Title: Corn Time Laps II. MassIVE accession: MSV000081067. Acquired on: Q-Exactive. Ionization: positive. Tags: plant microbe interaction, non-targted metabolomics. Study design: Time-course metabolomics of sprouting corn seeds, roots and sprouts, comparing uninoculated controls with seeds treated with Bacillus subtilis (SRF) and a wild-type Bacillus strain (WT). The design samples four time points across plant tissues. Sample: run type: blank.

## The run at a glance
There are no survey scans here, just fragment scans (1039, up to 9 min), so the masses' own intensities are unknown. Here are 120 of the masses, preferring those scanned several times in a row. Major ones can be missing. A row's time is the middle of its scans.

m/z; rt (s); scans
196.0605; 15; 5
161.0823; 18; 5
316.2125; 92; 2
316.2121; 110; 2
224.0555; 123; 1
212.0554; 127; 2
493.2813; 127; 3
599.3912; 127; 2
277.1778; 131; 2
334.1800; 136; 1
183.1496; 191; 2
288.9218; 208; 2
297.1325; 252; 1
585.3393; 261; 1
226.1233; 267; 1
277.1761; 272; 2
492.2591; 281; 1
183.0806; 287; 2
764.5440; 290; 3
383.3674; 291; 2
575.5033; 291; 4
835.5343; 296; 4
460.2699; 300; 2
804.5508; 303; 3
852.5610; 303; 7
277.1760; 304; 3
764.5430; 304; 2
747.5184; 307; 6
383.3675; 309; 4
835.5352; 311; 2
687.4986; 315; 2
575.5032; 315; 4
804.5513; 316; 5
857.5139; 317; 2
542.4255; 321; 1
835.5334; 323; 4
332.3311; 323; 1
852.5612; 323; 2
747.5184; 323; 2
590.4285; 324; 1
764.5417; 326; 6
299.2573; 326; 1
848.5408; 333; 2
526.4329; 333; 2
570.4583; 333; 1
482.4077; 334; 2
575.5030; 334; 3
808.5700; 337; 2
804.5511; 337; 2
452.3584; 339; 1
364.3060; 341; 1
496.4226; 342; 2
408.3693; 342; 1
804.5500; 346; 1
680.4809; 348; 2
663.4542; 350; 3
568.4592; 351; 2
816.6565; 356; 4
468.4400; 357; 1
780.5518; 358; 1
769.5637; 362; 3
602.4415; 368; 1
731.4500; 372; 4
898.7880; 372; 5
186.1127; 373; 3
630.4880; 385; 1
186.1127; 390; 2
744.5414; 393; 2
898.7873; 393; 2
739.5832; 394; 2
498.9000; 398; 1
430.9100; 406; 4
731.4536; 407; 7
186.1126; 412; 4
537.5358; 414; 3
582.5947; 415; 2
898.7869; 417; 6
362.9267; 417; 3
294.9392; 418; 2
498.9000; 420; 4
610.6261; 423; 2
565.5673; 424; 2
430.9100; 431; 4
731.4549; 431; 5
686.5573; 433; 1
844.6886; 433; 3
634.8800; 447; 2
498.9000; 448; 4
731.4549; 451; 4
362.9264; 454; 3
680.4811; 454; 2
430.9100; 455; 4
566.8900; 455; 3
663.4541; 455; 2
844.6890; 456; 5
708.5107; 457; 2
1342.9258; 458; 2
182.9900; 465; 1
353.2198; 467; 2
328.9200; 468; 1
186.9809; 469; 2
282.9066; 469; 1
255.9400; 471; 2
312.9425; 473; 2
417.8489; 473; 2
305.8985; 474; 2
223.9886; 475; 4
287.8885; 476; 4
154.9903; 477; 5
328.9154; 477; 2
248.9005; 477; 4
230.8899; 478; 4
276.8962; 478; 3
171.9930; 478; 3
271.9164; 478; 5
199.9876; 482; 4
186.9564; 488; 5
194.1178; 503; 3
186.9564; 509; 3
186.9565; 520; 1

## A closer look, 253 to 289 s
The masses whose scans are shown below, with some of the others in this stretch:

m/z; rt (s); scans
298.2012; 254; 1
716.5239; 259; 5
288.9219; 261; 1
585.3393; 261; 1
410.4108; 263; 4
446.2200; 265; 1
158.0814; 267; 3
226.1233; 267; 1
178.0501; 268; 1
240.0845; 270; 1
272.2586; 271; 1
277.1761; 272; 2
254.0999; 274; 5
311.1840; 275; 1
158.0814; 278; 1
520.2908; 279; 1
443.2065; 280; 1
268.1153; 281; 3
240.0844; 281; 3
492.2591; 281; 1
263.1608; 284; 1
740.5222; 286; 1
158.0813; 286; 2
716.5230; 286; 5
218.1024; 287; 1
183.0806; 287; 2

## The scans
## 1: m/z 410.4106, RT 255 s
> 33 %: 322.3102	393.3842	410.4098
Likely formula C25H51N3O ([M+H]+, ion C25H52N3O+). Likely class: Carboximidic acids and derivatives.
Assigned peaks:
m/z 322.3102 C21H40NO+
m/z 393.3842 C25H49N2O+
m/z 410.4098 C25H52N3O+ precursor

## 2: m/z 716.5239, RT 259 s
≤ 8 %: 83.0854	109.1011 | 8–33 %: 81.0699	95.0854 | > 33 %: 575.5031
Level 3: PE 34:2 | C39H74NO8P | [M+H]+. Sum composition; the individual chains are not resolved.
Assigned peaks:
m/z 81.0699 C6H9+
m/z 83.0854 C6H11+
m/z 95.0854 C7H11+
m/z 109.1011 C8H13+
m/z 575.5031 C37H67O4+

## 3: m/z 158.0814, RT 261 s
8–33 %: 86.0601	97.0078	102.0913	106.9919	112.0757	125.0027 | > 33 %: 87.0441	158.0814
Tentative composition C7H12NO3+.
Assigned peaks:
m/z 86.0601 C4H8NO+
m/z 87.0441 C4H7O2+
m/z 102.0913 C5H12NO+
m/z 112.0757 C6H10NO+
m/z 158.0814 C7H12NO3+ precursor

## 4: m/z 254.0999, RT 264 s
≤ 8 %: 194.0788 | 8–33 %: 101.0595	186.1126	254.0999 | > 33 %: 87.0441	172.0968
Tentatively 2-[acetyl(2-acetyloxyethyl)amino]ethyl acetate, CC(=O)OCCN(CCOC(C)=O)C(C)=O (C10H17NO5, [M+Na]+). Likely class: Carboxylic acids and derivatives.
Ranked candidates for C10H17NO5 [M+Na]+:
2-[acetyl(2-acetyloxyethyl)amino]ethyl acetate, CC(=O)OCCN(CCOC(C)=O)C(C)=O 65%
not listed 35%
Assigned peaks:
m/z 87.0441 C4H7O2+
m/z 101.0595 C5H9O2+
m/z 172.0968 C8H14NO3+
m/z 186.1126 C9H16NO3+
m/z 194.0788 C8H13NNaO3+
m/z 254.0999 C10H17NNaO5+ precursor

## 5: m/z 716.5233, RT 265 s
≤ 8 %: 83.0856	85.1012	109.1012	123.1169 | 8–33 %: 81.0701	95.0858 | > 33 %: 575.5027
PE 34:2, C39H74NO8P, [M+H]+; phosphatidylethanolamine by its class-specific fragments.
Assigned peaks:
m/z 81.0701 C6H9+
m/z 83.0856 C6H11+
m/z 85.1012 C6H13+
m/z 95.0858 C7H11+
m/z 109.1012 C8H13+
m/z 123.1169 C9H15+
m/z 575.5027 C37H67O4+

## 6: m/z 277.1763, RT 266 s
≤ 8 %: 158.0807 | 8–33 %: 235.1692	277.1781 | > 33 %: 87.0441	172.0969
Tentative composition C12H25N2O5+.
Assigned peaks:
m/z 87.0441 C4H7O2+
m/z 158.0807 C7H12NO3+
m/z 172.0969 C8H14NO3+
m/z 277.1781 C12H25N2O5+ precursor

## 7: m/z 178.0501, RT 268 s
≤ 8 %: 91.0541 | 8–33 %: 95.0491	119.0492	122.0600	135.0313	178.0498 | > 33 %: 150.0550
Ion formula C9H8NO3+; adduct and structure open.
Assigned peaks:
m/z 91.0541 C7H7+
m/z 95.0491 C6H7O+
m/z 119.0492 C8H7O+
m/z 122.0600 C7H8NO+
m/z 150.0550 C8H8NO2+
m/z 178.0498 C9H8NO3+ precursor

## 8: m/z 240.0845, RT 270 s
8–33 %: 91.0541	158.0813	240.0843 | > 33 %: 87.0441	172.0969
Likely formula C9H15NO5 ([M+Na]+, ion C9H15NNaO5+). Likely class: Carboxylic acids and derivatives. This ion alone may not settle the call.
Assigned peaks:
m/z 87.0441 C4H7O2+
m/z 91.0541 C7H7+
m/z 158.0813 C7H12NO3+
m/z 172.0969 C8H14NO3+
m/z 240.0843 C9H15NNaO5+ precursor

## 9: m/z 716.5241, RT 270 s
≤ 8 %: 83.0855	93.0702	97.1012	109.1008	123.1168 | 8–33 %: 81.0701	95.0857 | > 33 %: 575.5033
Lipid: PE 34:2 (C39H74NO8P, [M+H]+). Sum composition; the individual chains are not resolved.
Assigned peaks:
m/z 81.0701 C6H9+
m/z 83.0855 C6H11+
m/z 93.0702 C7H9+
m/z 95.0857 C7H11+
m/z 97.1012 C7H13+
m/z 109.1008 C8H13+
m/z 123.1168 C9H15+
m/z 575.5033 C37H67O4+

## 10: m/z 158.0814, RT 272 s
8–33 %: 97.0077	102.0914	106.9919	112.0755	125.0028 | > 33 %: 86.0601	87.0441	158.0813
Tentative composition C7H12NO3+.
Assigned peaks:
m/z 86.0601 C4H8NO+
m/z 87.0441 C4H7O2+
m/z 102.0914 C5H12NO+
m/z 112.0755 C6H10NO+
m/z 158.0813 C7H12NO3+ precursor

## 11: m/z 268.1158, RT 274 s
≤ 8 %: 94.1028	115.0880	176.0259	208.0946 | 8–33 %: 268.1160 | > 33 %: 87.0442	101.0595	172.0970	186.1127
Tentative composition C11H19NNaO5+. This ion alone may not settle the call.
Assigned peaks:
m/z 87.0442 C4H7O2+
m/z 101.0595 C5H9O2+
m/z 172.0970 C8H14NO3+
m/z 186.1127 C9H16NO3+
m/z 208.0946 C9H15NNaO3+
m/z 268.1160 C11H19NNaO5+ precursor

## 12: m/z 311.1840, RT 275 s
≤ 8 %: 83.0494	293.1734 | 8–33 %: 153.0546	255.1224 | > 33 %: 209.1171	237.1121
Likely formula C17H26O5 ([M+H]+, ion C17H27O5+).
Assigned peaks:
m/z 83.0494 C5H7O+
m/z 153.0546 C8H9O3+
m/z 209.1171 C12H17O3+
m/z 237.1121 C13H17O4+
m/z 255.1224 C13H19O5+

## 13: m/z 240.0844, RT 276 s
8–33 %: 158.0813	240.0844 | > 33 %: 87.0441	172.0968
Likely formula C9H15NO5 ([M+Na]+, ion C9H15NNaO5+). Likely class: Carboxylic acids and derivatives. This ion alone may not settle the call.
Assigned peaks:
m/z 87.0441 C4H7O2+
m/z 158.0813 C7H12NO3+
m/z 172.0968 C8H14NO3+
m/z 240.0844 C9H15NNaO5+ precursor

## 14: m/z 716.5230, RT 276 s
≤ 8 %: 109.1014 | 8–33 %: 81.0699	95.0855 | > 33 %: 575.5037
Fragments are those of a phosphatidylethanolamine. Mass fits PE 34:2, C39H74NO8P, as [M+H]+. Only the total of carbons and double bonds is known.
Assigned peaks:
m/z 81.0699 C6H9+
m/z 95.0855 C7H11+
m/z 109.1014 C8H13+
m/z 575.5037 C37H67O4+

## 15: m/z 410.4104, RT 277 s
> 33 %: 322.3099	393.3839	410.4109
Likely formula C25H51N3O ([M+H]+, ion C25H52N3O+). Likely class: Carboximidic acids and derivatives.
Ranked candidates for C25H51N3O [M+H]+:
N-[3-[3-aminopropyl(methyl)amino]propyl]octadec-9-enamide, CCCCCCCCC=CCCCCCCCC(=O)NCCCN(C)CCCN 24%
not listed 76%
Assigned peaks:
m/z 322.3099 C21H40NO+
m/z 393.3839 C25H49N2O+
m/z 410.4109 C25H52N3O+ precursor

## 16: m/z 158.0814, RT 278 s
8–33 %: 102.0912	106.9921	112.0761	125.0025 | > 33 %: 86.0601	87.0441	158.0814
Tentative composition C7H12NO3+.
Assigned peaks:
m/z 86.0601 C4H8NO+
m/z 87.0441 C4H7O2+
m/z 102.0912 C5H12NO+
m/z 112.0761 C6H10NO+
m/z 158.0814 C7H12NO3+ precursor

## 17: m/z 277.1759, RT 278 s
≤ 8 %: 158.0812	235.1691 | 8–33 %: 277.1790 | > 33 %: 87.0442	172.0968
Tentative composition C12H25N2O5+.
Assigned peaks:
m/z 87.0442 C4H7O2+
m/z 158.0812 C7H12NO3+
m/z 172.0968 C8H14NO3+
m/z 277.1790 C12H25N2O5+ precursor

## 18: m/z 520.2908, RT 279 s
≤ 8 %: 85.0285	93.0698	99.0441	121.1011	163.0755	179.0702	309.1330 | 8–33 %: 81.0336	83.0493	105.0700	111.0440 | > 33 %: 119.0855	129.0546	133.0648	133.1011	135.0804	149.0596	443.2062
Likely formula C28H38O8 ([M+NH4]+, ion C28H42NO8+).
Assigned peaks:
m/z 81.0336 C5H5O+
m/z 83.0493 C5H7O+
m/z 85.0285 C4H5O2+
m/z 93.0698 C7H9+
m/z 99.0441 C5H7O2+
m/z 105.0700 C8H9+
m/z 111.0440 C6H7O2+
m/z 119.0855 C9H11+
m/z 121.1011 C9H13+
m/z 129.0546 C6H9O3+
m/z 133.0648 C9H9O+
m/z 133.1011 C10H13+
m/z 135.0804 C9H11O+
m/z 149.0596 C9H9O2+
m/z 163.0755 C10H11O2+
m/z 179.0702 C10H11O3+
m/z 309.1330 C16H21O6+
m/z 443.2062 C25H31O7+

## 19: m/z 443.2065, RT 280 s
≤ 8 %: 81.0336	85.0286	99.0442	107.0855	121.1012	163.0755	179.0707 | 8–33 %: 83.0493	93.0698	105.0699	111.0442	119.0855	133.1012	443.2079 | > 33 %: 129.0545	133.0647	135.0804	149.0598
Tentative composition C25H31O7+.
Assigned peaks:
m/z 81.0336 C5H5O+
m/z 83.0493 C5H7O+
m/z 85.0286 C4H5O2+
m/z 93.0698 C7H9+
m/z 99.0442 C5H7O2+
m/z 105.0699 C8H9+
m/z 107.0855 C8H11+
m/z 111.0442 C6H7O2+
m/z 119.0855 C9H11+
m/z 121.1012 C9H13+
m/z 129.0545 C6H9O3+
m/z 133.0647 C9H9O+
m/z 133.1012 C10H13+
m/z 135.0804 C9H11O+
m/z 149.0598 C9H9O2+
m/z 163.0755 C10H11O2+
m/z 179.0707 C10H11O3+
m/z 443.2079 C25H31O7+ precursor

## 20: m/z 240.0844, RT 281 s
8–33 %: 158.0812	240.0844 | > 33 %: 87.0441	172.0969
Likely formula C9H15NO5 ([M+Na]+, ion C9H15NNaO5+). Likely class: Carboxylic acids and derivatives. This ion alone may not settle the call.
Assigned peaks:
m/z 87.0441 C4H7O2+
m/z 158.0812 C7H12NO3+
m/z 172.0969 C8H14NO3+
m/z 240.0844 C9H15NNaO5+ precursor

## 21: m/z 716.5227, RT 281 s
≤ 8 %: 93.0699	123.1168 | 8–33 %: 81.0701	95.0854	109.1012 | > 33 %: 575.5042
PE 34:2, C39H74NO8P, [M+H]+; phosphatidylethanolamine by its class-specific fragments. Sum composition; the individual chains are not resolved.
Assigned peaks:
m/z 81.0701 C6H9+
m/z 93.0699 C7H9+
m/z 95.0854 C7H11+
m/z 109.1012 C8H13+
m/z 123.1168 C9H15+
m/z 575.5042 C37H67O4+

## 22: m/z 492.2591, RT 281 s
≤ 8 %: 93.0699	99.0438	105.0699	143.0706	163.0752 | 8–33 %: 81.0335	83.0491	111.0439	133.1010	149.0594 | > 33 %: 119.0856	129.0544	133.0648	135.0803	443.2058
Likely formula C26H34O8 ([M+NH4]+, ion C26H38NO8+).
Assigned peaks:
m/z 81.0335 C5H5O+
m/z 83.0491 C5H7O+
m/z 93.0699 C7H9+
m/z 99.0438 C5H7O2+
m/z 105.0699 C8H9+
m/z 111.0439 C6H7O2+
m/z 119.0856 C9H11+
m/z 129.0544 C6H9O3+
m/z 133.0648 C9H9O+
m/z 133.1010 C10H13+
m/z 135.0803 C9H11O+
m/z 143.0706 C7H11O3+
m/z 149.0594 C9H9O2+
m/z 163.0752 C10H11O2+
m/z 443.2058 C25H31O7+

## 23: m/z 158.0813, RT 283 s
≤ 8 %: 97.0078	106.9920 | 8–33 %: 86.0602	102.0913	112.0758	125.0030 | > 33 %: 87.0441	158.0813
Tentative composition C7H12NO3+.
Assigned peaks:
m/z 86.0602 C4H8NO+
m/z 87.0441 C4H7O2+
m/z 102.0913 C5H12NO+
m/z 112.0758 C6H10NO+
m/z 158.0813 C7H12NO3+ precursor

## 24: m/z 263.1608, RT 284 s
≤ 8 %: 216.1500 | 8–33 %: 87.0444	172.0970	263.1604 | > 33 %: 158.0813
Tentative composition C11H23N2O5+.
Ranked candidates:
NCCOCCOCCNC(=O)CCCC(=O)O as [M+H]+ 6%
2-(butanoylamino)-5-ethoxy-5-oxopentanoic acid, CCCC(=O)NC(CCC(=O)OCC)C(=O)O as [M+NH4]+ 6%
not listed 88%
Assigned peaks:
m/z 87.0444 C4H7O2+
m/z 158.0813 C7H12NO3+
m/z 172.0970 C8H14NO3+
m/z 263.1604 C11H23N2O5+ precursor

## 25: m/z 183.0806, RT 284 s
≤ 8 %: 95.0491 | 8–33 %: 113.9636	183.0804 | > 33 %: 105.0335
C13H10O, seen as [M+H]+; assigned to Benzophenone, O=C(c1ccccc1)c1ccccc1. Likely class: Benzene and substituted derivatives.
Ranked candidates for C13H10O [M+H]+:
Benzophenone, O=C(c1ccccc1)c1ccccc1 94%
not listed 6%
Assigned peaks:
m/z 95.0491 C6H7O+
m/z 105.0335 C7H5O+ benzoyl
m/z 183.0804 C13H11O+ precursor

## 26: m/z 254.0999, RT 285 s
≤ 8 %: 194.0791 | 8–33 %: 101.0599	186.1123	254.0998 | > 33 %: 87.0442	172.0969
Tentatively 2-[acetyl(2-acetyloxyethyl)amino]ethyl acetate, CC(=O)OCCN(CCOC(C)=O)C(C)=O (C10H17NO5, [M+Na]+). Likely class: Carboxylic acids and derivatives.
Ranked candidates for C10H17NO5 [M+Na]+:
2-[acetyl(2-acetyloxyethyl)amino]ethyl acetate, CC(=O)OCCN(CCOC(C)=O)C(C)=O 65%
not listed 35%
Assigned peaks:
m/z 87.0442 C4H7O2+
m/z 101.0599 C5H9O2+
m/z 172.0969 C8H14NO3+
m/z 186.1123 C9H16NO3+
m/z 194.0791 C8H13NNaO3+
m/z 254.0998 C10H17NNaO5+ precursor

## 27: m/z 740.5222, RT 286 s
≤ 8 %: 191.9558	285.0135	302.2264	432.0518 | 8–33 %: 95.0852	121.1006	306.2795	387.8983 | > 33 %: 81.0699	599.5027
Fragments are those of a phosphatidylethanolamine. Mass fits PE 36:4, C41H74NO8P, as [M+H]+. Sum composition; the individual chains are not resolved.
Assigned peaks:
m/z 81.0699 C6H9+
m/z 95.0852 C7H11+
m/z 121.1006 C9H13+
m/z 306.2795 C20H36NO+
m/z 599.5027 C39H67O4+

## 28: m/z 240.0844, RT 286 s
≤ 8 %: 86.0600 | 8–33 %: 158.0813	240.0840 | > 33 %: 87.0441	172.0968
Likely formula C9H15NO5 ([M+Na]+, ion C9H15NNaO5+). Likely class: Carboxylic acids and derivatives. This ion alone may not settle the call.
Assigned peaks:
m/z 86.0600 C4H8NO+
m/z 87.0441 C4H7O2+
m/z 158.0813 C7H12NO3+
m/z 172.0968 C8H14NO3+
m/z 240.0840 C9H15NNaO5+ precursor

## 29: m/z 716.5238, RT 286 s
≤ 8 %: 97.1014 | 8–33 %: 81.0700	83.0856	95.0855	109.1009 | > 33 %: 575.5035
[M+H]+ of PE 34:2, C39H74NO8P (rule-based lipid annotation).
Assigned peaks:
m/z 81.0700 C6H9+
m/z 83.0856 C6H11+
m/z 95.0855 C7H11+
m/z 97.1014 C7H13+
m/z 109.1009 C8H13+
m/z 575.5035 C37H67O4+

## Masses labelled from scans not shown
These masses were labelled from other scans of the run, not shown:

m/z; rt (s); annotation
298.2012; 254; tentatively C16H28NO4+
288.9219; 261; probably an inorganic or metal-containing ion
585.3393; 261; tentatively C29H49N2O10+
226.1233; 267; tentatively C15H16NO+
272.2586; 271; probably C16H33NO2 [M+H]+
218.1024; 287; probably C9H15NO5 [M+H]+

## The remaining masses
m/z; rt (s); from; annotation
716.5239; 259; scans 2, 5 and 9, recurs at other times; PE 34:2, C39H74NO8P [M+H]+ (perhaps background, or a peak's tail)
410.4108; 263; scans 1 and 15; probably C25H51N3O [M+H]+
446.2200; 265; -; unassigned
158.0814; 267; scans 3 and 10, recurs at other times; tentatively C7H12NO3+ (perhaps background, or a peak's tail)
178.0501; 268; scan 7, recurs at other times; C9H8NO3+ (perhaps background, or a peak's tail)
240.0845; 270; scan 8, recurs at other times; probably C9H15NO5 [M+Na]+ (perhaps background, or a peak's tail)
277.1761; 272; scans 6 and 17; tentatively C12H25N2O5+
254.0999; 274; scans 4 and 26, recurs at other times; tentatively 2-[acetyl(2-acetyloxyethyl)amino]ethyl acetate, C10H17NO5 [M+Na]+, usually a lab contaminant (perhaps background, or a peak's tail)
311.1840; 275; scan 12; probably C17H26O5 [M+H]+
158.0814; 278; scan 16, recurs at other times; tentatively C7H12NO3+ (perhaps background, or a peak's tail)
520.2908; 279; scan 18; probably C28H38O8 [M+NH4]+
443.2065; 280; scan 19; tentatively C25H31O7+
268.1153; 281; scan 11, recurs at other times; tentatively C11H19NNaO5+ (perhaps background, or a peak's tail)
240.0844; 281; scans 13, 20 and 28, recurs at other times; probably C9H15NO5 [M+Na]+ (perhaps background, or a peak's tail)
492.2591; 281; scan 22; probably C26H34O8 [M+NH4]+
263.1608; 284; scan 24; tentatively C11H23N2O5+
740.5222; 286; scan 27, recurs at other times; PE 36:4, C41H74NO8P [M+H]+ (perhaps background, or a peak's tail)
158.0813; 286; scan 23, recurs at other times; tentatively C7H12NO3+ (perhaps background, or a peak's tail)
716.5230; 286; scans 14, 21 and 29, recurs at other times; PE 34:2, C39H74NO8P [M+H]+ (perhaps background, or a peak's tail)
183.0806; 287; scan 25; Benzophenone, C13H10O [M+H]+, usually a lab contaminant